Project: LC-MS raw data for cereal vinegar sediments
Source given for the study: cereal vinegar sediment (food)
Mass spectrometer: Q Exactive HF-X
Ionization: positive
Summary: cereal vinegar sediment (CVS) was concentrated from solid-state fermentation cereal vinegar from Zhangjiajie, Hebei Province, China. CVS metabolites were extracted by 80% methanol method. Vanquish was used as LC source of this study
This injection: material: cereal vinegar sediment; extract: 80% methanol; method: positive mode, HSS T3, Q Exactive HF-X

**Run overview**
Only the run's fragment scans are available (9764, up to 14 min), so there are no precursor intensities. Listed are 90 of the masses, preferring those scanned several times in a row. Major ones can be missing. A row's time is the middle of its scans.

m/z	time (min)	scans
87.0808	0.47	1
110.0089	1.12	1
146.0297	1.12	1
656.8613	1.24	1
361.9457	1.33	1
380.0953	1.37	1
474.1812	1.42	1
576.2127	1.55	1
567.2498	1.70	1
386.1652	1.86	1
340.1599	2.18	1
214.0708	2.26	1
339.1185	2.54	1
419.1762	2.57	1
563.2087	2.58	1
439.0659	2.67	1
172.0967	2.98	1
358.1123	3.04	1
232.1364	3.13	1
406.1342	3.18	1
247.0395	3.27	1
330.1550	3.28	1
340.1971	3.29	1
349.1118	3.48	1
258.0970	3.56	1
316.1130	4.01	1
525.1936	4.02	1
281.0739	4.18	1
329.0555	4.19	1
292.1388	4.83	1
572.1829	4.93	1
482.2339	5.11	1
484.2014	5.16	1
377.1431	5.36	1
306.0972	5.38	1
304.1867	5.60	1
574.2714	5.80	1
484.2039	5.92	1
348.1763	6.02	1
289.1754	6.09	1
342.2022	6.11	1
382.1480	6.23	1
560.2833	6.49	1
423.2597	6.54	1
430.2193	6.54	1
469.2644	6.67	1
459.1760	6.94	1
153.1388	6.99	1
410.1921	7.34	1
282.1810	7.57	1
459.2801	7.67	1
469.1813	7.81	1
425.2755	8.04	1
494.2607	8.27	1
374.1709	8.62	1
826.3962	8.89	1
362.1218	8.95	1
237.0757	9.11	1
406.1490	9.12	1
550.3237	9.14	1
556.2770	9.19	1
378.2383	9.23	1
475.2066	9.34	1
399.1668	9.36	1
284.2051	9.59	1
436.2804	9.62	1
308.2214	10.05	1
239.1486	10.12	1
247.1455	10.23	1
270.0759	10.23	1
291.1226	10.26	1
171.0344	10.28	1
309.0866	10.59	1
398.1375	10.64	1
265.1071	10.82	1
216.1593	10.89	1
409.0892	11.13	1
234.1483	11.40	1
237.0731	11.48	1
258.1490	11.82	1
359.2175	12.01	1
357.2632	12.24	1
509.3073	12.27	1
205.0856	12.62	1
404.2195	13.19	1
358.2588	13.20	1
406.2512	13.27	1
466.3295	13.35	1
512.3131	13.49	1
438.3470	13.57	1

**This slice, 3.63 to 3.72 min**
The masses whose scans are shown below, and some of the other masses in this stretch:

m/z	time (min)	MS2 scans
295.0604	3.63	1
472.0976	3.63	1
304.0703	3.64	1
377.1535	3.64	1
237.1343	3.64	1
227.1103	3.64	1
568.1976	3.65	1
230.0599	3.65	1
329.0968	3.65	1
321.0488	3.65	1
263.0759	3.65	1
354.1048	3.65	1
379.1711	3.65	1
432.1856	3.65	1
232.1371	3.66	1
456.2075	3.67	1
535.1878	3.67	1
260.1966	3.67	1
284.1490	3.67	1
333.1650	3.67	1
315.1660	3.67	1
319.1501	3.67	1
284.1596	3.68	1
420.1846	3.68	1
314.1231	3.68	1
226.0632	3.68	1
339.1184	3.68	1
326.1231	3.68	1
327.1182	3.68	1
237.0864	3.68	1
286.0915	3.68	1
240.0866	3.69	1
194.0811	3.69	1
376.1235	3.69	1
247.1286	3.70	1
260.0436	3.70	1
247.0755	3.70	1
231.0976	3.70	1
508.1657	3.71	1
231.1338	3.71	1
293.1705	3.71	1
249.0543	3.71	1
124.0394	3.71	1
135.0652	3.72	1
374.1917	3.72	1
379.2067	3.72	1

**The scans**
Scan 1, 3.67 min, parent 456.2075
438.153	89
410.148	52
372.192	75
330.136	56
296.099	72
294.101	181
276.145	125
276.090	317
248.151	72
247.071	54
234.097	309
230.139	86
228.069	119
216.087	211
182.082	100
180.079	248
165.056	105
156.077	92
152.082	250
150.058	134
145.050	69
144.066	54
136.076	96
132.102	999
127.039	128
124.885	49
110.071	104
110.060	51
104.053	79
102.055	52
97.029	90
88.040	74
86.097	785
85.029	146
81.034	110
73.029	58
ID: Likely formula C18H33NO12 ([M+H]+, ion C18H34NO12+).
Peak assignments: 73.029 = C3H5O2+; 81.034 = C5H5O+; 85.029 = C4H5O2+; 86.097 = C5H12N+; 88.040 = C3H6NO2+; 97.029 = C5H5O2+; 102.055 = C4H8NO2+; 110.060 = C6H8NO+; 127.039 = C6H7O3+; 132.102 = C6H14NO2+; 136.076 = C8H10NO+; 144.066 = C6H10NO3+; 145.050 = C6H9O4+; 165.056 = C9H9O3+; 180.079 = C10H12O3+•; 182.082 = C9H12NO3+; 216.087 = C9H14NO5+; 230.139 = C11H20NO4+; 248.151 = C11H22NO5+; 276.145 = C12H22NO6+; 296.099 = C10H18NO9+

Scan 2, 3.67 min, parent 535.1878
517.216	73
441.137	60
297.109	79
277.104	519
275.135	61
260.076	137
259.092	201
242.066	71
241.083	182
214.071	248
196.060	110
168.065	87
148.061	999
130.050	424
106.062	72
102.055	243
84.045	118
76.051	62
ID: Likely formula C20H30N4O13 ([M+H]+, ion C20H31N4O13+). Likely class: Carboxylic acids and derivatives.
Peak assignments: 84.045 = C4H6NO+; 102.055 = C4H8NO2+; 130.050 = C5H8NO3+; 148.061 = C5H10NO4+; 196.060 = C7H8N4O3+•; 214.071 = C9H12NO5+; 241.083 = C10H13N2O5+; 260.076 = C8H12N4O6+•; 275.135 = C10H19N4O5+; 277.104 = C10H17N2O7+; 297.109 = C13H17N2O6+; 441.137 = C15H25N2O13+ loss of C5H6N2
Candidates for C20H30N4O13 [M+H]+, with the chance of each: NC(CCC(=O)NC(CCC(=O)NC(CCC(=O)NC(CCC(=O)O)C(=O)O)C(=O)O)C(=O)O)C(=O)O (in silico): 15%; NC(CCC(=O)NC(CCC(=O)NC(CCC(=O)O)C(=O)NC(CCC(=O)O)C(=O)O)C(=O)O)C(=O)O: 14%; NC(CCC(=O)NC(CCC(=O)O)C(=O)NC(CCC(=O)NC(CCC(=O)O)C(=O)O)C(=O)O)C(=O)O: 10%; not listed: 61%

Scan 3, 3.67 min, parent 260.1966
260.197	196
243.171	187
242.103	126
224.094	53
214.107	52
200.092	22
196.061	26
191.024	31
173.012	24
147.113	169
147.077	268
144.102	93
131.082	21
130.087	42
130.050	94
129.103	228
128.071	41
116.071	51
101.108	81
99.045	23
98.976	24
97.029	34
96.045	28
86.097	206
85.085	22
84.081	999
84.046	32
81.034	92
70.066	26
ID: Likely formula C12H25N3O3 ([M+H]+, ion C12H26N3O3+). Likely class: Carboxylic acids and derivatives.
Peak assignments: 81.034 = C5H5O+; 84.081 = C5H10N+; 86.097 = C5H12N+; 101.108 = C5H13N2+; 116.071 = C5H10NO2+; 128.071 = C6H10NO2+; 129.103 = C6H13N2O+; 130.050 = C5H8NO3+; 130.087 = C6H12NO2+; 144.102 = C7H14NO2+; 147.077 = C5H11N2O3+; 147.113 = C6H15N2O2+; 243.171 = C12H23N2O3+ loss of NH3; 260.197 = C12H26N3O3+ (precursor)
Candidates for C12H25N3O3 [M+H]+, with the chance of each: Lysyl-Isoleucine, CCC(C)C(NC(=O)C(N)CCCCN)C(=O)O: 9%; isoleucyl-lysine, CCC(C)C(N)C(=O)NC(CCCCN)C(=O)O: 5%; H-Lys-Leu-OH, CC(C)CC(NC(=O)C(N)CCCCN)C(=O)O: 5%; 6-amino-2-(2-aminohexanoylamino)hexanoic acid, CCCCC(N)C(=O)NC(CCCCN)C(=O)O: 3%; not listed: 78%

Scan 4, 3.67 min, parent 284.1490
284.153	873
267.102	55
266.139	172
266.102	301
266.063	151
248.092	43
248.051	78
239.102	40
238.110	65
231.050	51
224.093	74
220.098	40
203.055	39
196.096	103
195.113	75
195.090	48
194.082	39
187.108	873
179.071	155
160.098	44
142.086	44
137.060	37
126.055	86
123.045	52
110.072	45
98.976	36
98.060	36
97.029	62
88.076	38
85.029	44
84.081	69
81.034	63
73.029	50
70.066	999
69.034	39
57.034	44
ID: Mass differences fit H2O to 266.139. Fragments with one fitting formula: 126.055 C6H8NO2+, 123.045 C7H7O2+, 97.029 C5H5O2+, 84.081 C5H10N+, 81.034 C5H5O+, 73.029 C3H5O2+, 70.066 C4H8N+. Commonly read as 70.066 (proline immonium), though other structures fit. No confident formula. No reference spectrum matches.

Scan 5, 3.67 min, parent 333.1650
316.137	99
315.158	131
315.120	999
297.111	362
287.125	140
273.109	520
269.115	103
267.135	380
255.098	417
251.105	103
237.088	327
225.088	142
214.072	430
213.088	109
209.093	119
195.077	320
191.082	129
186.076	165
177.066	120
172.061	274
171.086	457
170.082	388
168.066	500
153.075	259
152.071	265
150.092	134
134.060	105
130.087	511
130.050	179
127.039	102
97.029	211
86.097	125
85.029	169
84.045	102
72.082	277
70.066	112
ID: Ion formula probably C14H25N2O7+.
Peak assignments: 70.066 = C4H8N+; 72.082 = C4H10N+; 84.045 = C4H6NO+; 85.029 = C4H5O2+; 86.097 = C5H12N+; 97.029 = C5H5O2+; 127.039 = C6H7O3+; 130.050 = C5H8NO3+; 130.087 = C6H12NO2+; 134.060 = C8H8NO+; 150.092 = C9H12NO+; 152.071 = C8H10NO2+; 168.066 = C8H10NO3+; 170.082 = C8H12NO3+; 172.061 = C7H10NO4+; 177.066 = C9H9N2O2+; 186.076 = C8H12NO4+; 213.088 = C9H13N2O4+; 214.072 = C9H12NO5+; 237.088 = C11H13N2O4+; 251.105 = C12H15N2O4+; 255.098 = C11H15N2O5+; 267.135 = C13H19N2O4+; 269.115 = C12H17N2O5+; 273.109 = C11H17N2O6+ loss of C3H8O; 287.125 = C12H19N2O6+ loss of C2H6O

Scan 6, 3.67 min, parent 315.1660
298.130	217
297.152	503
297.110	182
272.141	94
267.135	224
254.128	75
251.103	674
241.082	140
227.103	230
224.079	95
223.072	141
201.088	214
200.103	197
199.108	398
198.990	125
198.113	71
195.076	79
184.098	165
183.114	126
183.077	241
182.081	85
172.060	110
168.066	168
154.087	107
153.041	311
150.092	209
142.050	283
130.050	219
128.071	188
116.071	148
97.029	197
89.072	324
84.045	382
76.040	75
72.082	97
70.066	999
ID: Fragments with one fitting formula: 154.087 C8H12NO2+, 150.092 C9H12NO+, 142.050 C6H8NO3+, 130.050 C5H8NO3+, 128.071 C6H10NO2+, 116.071 C5H10NO2+, 97.029 C5H5O2+, 89.072 C3H9N2O+, 84.045 C4H6NO+, 76.040 C2H6NO2+, 72.082 C4H10N+, 70.066 C4H8N+. Commonly read as 84.045 (glutamate or glutamine fragment), 70.066 (proline immonium), though other structures fit. No confident formula. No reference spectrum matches.

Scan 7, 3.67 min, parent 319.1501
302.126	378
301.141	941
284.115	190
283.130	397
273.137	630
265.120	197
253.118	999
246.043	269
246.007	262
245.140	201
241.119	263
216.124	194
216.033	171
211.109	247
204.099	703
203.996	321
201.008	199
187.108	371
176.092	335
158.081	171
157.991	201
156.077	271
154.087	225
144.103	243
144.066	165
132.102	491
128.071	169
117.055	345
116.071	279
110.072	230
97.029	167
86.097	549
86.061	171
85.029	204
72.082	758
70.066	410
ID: Mass differences fit NH3 to 302.126, H2O to 301.141, 2 H2O to 283.130, C8H13NO5 to 116.071. Fragments with one fitting formula: 156.077 C6H10N3O2+, 154.087 C8H12NO2+, 144.103 C7H14NO2+, 144.066 C6H10NO3+, 132.102 C6H14NO2+, 128.071 C6H10NO2+, 117.055 C5H9O3+, 116.071 C5H10NO2+, 110.072 C5H8N3+, 97.029 C5H5O2+, 86.097 C5H12N+, 86.061 C4H8NO+, 85.029 C4H5O2+, 72.082 C4H10N+, 70.066 C4H8N+. Commonly read as 110.072 (histidine immonium), 86.097 (leucine or isoleucine immonium), 70.066 (proline immonium), though other structures fit. No confident formula. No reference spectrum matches.

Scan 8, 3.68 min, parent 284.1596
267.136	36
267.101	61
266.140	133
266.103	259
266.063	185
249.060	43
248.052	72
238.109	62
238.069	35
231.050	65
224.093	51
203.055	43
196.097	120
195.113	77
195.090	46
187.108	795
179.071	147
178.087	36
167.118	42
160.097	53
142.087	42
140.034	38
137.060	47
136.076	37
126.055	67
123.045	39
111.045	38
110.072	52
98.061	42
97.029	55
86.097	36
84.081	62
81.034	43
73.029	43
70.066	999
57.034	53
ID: Tentative formulas, best first: C13H22N3O4+, score 0.51. Top candidate: [M+H]+ of C13H21N3O4. If C13H22N3O4+: fragment formulas: 238.109 C12H16NO4+, 224.093 C11H14NO4+, 196.097 C10H14NO3+, 195.113 C10H15N2O2+, 187.108 C8H15N2O3+, 179.071 C10H11O3+, 167.118 C9H15N2O+, 160.097 C7H14NO3+, 142.087 C7H12NO2+, 137.060 C8H9O2+, 126.055 C6H8NO2+, 110.072 C5H8N3+, 98.061 C5H8NO+, 97.029 C5H5O2+, 84.081 C5H10N+, 81.034 C5H5O+, 73.029 C3H5O2+, 70.066 C4H8N+, 57.034 C3H5O+. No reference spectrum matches.

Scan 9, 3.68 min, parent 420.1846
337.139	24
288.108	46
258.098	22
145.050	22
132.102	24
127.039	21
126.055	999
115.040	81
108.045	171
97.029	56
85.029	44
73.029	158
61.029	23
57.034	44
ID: Fragments with one fitting formula: 126.055 C6H8NO2+, 115.040 C5H7O3+, 108.045 C6H6NO+, 97.029 C5H5O2+, 73.029 C3H5O2+. Tentative formulas, best first: C18H30NO10+, score 0.35. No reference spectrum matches.

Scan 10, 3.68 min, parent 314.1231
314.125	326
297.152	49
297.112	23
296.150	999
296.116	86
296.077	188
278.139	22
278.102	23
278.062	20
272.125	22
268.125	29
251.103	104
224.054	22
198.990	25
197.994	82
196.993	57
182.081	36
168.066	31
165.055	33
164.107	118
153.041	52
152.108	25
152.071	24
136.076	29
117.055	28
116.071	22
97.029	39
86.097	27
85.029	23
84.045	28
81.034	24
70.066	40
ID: Ion formula C14H20NO7+; adduct and structure open. Another ion of the same compound would help confirm this. Some main peaks are unassigned, so the spectrum may be mixed.

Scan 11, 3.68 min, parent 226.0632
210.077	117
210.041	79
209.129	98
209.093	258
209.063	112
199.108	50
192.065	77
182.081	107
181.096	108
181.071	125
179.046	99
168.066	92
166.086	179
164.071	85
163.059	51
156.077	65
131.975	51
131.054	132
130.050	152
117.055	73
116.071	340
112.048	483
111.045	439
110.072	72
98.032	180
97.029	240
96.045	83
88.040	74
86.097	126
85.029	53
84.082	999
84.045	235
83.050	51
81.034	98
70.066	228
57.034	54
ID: Fragments with one fitting formula: 111.045 C6H7O2+, 110.072 C5H8N3+, 97.029 C5H5O2+, 96.045 C5H6NO+, 88.040 C3H6NO2+, 85.029 C4H5O2+, 84.082 C5H10N+, 84.045 C4H6NO+, 83.050 C5H7O+, 81.034 C5H5O+, 70.066 C4H8N+, 57.034 C3H5O+. Commonly read as 84.082 (lysine or pipecolate immonium), 84.045 (glutamate or glutamine fragment), 70.066 (proline immonium), though other structures fit. No confident formula. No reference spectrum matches.

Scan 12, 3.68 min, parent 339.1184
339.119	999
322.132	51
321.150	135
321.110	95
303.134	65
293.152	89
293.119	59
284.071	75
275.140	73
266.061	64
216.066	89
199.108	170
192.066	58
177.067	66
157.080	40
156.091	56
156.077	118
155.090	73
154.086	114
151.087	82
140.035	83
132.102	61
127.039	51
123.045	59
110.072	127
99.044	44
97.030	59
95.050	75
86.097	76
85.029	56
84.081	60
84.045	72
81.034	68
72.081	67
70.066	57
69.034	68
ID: Ion formula probably C15H19N2O7+.
Peak assignments: 69.034 = C4H5O+; 70.066 = C4H8N+; 72.081 = C4H10N+; 81.034 = C5H5O+; 84.045 = C4H6NO+; 84.081 = C5H10N+; 85.029 = C4H5O2+; 86.097 = C5H12N+; 95.050 = C6H7O+; 97.030 = C5H5O2+; 99.044 = C5H7O2+; 123.045 = C7H7O2+; 127.039 = C6H7O3+; 132.102 = C6H14NO2+; 140.035 = C6H6NO3+; 151.087 = C8H11N2O+; 154.086 = C8H12NO2+; 177.067 = C9H9N2O2+; 192.066 = C10H10NO3+; 199.108 = C9H15N2O3+; 216.066 = C12H10NO3+; 321.110 = C15H17N2O6+ loss of H2O; 339.119 = C15H19N2O7+ (precursor)

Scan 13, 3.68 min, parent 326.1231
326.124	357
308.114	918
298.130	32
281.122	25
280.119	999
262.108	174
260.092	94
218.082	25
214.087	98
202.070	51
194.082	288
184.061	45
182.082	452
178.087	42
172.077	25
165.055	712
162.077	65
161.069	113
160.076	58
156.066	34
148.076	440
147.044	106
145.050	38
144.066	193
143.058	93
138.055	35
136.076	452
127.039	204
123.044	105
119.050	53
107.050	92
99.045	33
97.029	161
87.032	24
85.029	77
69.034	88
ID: Likely N-Fructosyl tyrosine, O=C(O)C(Cc1ccc(O)cc1)NCC1(O)OC(CO)C(O)C1O or a close isomer (C15H21NO8, [M+H-H2O]+). Likely class: Carboxylic acids and derivatives.
Peak assignments: 69.034 = C4H5O+; 85.029 = C4H5O2+; 97.029 = C5H5O2+; 107.050 = C7H7O+; 119.050 = C8H7O+; 123.044 = C7H7O2+; 127.039 = C6H7O3+; 136.076 = C8H10NO+; 144.066 = C6H10NO3+; 147.044 = C9H7O2+; 148.076 = C9H10NO+; 160.076 = C10H10NO+; 162.077 = C6H12NO4+; 165.055 = C9H9O3+; 178.087 = C10H12NO2+; 182.082 = C9H12NO3+; 184.061 = C8H10NO4+; 194.082 = C10H12NO3+; 214.087 = C13H12NO2+; 260.092 = C14H14NO4+; 262.108 = C14H16NO4+ loss of CH2O2 + H2O; 280.119 = C14H18NO5+ loss of CH2O2; 308.114 = C15H18NO6+ loss of H2O; 326.124 = C15H20NO7+ (precursor)
Candidates for C15H21NO8 [M+H-H2O]+, with the chance of each: N-Fructosyl tyrosine, O=C(O)C(Cc1ccc(O)cc1)NCC1(O)OC(CO)C(O)C1O: 25%; N-(1-deoxy-fructopyranos-1-yl)-tyrosine betaine, O=C(O)C(Cc1ccc(O)cc1)NCC1(O)OCC(O)C(O)C1O: 12%; O=C(O)C(Cc1ccc(O)cc1)NCC(=O)C(O)C(O)C(O)CO: 8%; O=C(O)C(Cc1ccc(O)cc1)NC1(CO)OC(CO)C(O)C1O: 7%; not listed: 48%

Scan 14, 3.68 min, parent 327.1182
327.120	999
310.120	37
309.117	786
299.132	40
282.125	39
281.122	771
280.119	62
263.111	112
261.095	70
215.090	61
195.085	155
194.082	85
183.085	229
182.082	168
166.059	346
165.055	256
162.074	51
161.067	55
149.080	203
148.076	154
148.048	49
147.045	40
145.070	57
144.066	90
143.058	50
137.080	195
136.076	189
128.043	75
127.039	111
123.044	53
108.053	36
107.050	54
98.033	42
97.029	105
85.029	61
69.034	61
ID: Fragments with one fitting formula: 144.066 C6H10NO3+, 136.076 C8H10NO+, 127.039 C6H7O3+, 123.044 C7H7O2+, 107.050 C7H7O+, 97.029 C5H5O2+, 85.029 C4H5O2+, 69.034 C4H5O+. Commonly read as 136.076 (tyrosine immonium), though other structures fit. No confident formula. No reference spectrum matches.

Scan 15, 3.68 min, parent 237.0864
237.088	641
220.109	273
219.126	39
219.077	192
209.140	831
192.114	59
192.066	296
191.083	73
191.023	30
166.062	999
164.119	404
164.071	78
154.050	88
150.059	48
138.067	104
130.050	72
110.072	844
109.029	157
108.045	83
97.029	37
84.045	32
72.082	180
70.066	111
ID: Mass differences fit H2O to 219.077, CH3NO to 192.066. Fragments with one fitting formula: 130.050 C5H8NO3+, 109.029 C6H5O2+, 108.045 C6H6NO+, 72.082 C4H10N+, 70.066 C4H8N+. No confident formula. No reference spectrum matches.

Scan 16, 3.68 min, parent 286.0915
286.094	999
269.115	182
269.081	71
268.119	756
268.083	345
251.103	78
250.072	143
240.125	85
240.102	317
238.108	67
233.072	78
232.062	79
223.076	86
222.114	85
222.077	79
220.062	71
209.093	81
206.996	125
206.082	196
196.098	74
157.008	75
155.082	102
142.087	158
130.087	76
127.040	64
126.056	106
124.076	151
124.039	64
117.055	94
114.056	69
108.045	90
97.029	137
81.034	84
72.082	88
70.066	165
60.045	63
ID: Ion formula probably C12H16NO7+. Another ion of the same compound would help confirm this.
Peak assignments: 60.045 = C2H6NO+; 70.066 = C4H8N+; 72.082 = C4H10N+; 81.034 = C5H5O+; 97.029 = C5H5O2+; 108.045 = C6H6NO+; 114.056 = C5H8NO2+; 117.055 = C5H9O3+; 124.039 = C6H6NO2+; 124.076 = C7H10NO+; 126.056 = C6H8NO2+; 127.040 = C6H7O3+; 130.087 = C6H12NO2+; 142.087 = C7H12NO2+; 196.098 = C10H14NO3+ loss of C2H2O4; 206.082 = C11H12NO3+ loss of CH4O4; 220.062 = C11H10NO4+; 222.077 = C11H12NO4+ loss of CH2O2 + H2O; 232.062 = C12H10NO4+ loss of 3 H2O; 250.072 = C12H12NO5+ loss of 2 H2O; 268.083 = C12H14NO6+ loss of H2O; 286.094 = C12H16NO7+ (precursor)

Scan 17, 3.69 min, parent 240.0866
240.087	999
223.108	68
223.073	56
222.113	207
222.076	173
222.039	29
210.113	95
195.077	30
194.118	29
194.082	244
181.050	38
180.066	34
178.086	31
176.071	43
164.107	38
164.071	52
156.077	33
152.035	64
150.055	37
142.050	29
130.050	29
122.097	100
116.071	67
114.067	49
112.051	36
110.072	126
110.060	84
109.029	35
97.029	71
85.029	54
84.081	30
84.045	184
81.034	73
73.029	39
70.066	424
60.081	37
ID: Ion formula C11H14NO5+; adduct and structure open.
Peak assignments: 60.081 = C3H10N+; 70.066 = C4H8N+; 73.029 = C3H5O2+; 81.034 = C5H5O+; 84.045 = C4H6NO+; 84.081 = C5H10N+; 85.029 = C4H5O2+; 97.029 = C5H5O2+; 109.029 = C6H5O2+; 110.060 = C6H8NO+; 116.071 = C5H10NO2+; 122.097 = C8H12N+; 130.050 = C5H8NO3+; 142.050 = C6H8NO3+ loss of C5H6O2; 150.055 = C8H8NO2+ loss of C3H6O3; 152.035 = C7H6NO3+ loss of C4H8O2; 164.071 = C9H10NO2+ loss of C2H4O3; 176.071 = C10H10NO2+ loss of CH2O2 + H2O; 178.086 = C10H12NO2+ loss of CH2O3; 180.066 = C9H10NO3+ loss of C2H4O2; 181.050 = C9H9O4+ loss of C2H5NO; 194.082 = C10H12NO3+ loss of CH2O2; 240.087 = C11H14NO5+ (precursor)

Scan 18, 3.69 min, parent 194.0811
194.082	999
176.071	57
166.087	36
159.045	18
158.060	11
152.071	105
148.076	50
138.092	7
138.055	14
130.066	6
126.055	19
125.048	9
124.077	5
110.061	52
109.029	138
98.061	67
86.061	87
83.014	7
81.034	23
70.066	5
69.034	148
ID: Ion formula C10H12NO3+; adduct and structure open. Possibly formed in the source.
Peak assignments: 69.034 = C4H5O+; 81.034 = C5H5O+; 83.014 = C4H3O2+; 86.061 = C4H8NO+; 98.061 = C5H8NO+ loss of C5H4O2; 109.029 = C6H5O2+ loss of C4H7NO; 110.061 = C6H8NO+ loss of C4H4O2; 126.055 = C6H8NO2+ loss of C4H4O; 138.055 = C7H8NO2+ loss of C3H4O; 138.092 = C8H12NO+ loss of C2O2; 148.076 = C9H10NO+ loss of CH2O2; 152.071 = C8H10NO2+ loss of C2H2O; 158.060 = C10H8NO+ loss of 2 H2O; 159.045 = C10H7O2+ loss of H2O + NH3; 166.087 = C9H12NO2+ loss of CO; 176.071 = C10H10NO2+ loss of H2O; 194.082 = C10H12NO3+ (precursor)

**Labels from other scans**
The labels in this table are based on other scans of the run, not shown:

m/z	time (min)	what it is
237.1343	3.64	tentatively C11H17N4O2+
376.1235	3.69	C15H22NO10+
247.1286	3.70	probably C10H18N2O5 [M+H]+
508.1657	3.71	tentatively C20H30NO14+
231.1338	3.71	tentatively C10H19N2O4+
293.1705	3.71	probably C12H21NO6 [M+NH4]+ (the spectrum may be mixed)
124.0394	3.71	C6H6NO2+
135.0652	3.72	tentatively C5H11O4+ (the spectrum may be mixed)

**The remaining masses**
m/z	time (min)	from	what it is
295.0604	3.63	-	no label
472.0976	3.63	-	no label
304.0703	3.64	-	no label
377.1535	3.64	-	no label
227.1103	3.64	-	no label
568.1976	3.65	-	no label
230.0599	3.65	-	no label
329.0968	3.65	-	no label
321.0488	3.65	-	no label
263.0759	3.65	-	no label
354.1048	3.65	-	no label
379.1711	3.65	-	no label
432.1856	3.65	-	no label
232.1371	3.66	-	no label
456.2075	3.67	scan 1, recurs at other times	probably C18H33NO12 [M+H]+ (perhaps background, or a peak's tail)
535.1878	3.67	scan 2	probably C20H30N4O13 [M+H]+
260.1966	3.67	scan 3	probably C12H25N3O3 [M+H]+
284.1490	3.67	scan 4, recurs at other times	no label (perhaps background, or a peak's tail)
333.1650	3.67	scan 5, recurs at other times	tentatively C14H25N2O7+ (perhaps background, or a peak's tail)
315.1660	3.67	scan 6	no label
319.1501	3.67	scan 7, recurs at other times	no label (perhaps background, or a peak's tail)
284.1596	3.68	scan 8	no label
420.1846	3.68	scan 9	no label
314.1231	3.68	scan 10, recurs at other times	probably C14H20NO7+ (the spectrum may be mixed) (perhaps background, or a peak's tail)
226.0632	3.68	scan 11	no label
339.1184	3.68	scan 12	tentatively C15H19N2O7+
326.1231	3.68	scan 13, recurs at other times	likely N-Fructosyl tyrosine or an isomer, C15H21NO8 [M+H-H2O]+ (perhaps background, or a peak's tail)
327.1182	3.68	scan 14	no label
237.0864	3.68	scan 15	no label
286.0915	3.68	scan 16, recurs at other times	tentatively C12H16NO7+ (perhaps background, or a peak's tail)
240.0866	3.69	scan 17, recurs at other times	C11H14NO5+ (perhaps background, or a peak's tail)
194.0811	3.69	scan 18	C10H12NO3+
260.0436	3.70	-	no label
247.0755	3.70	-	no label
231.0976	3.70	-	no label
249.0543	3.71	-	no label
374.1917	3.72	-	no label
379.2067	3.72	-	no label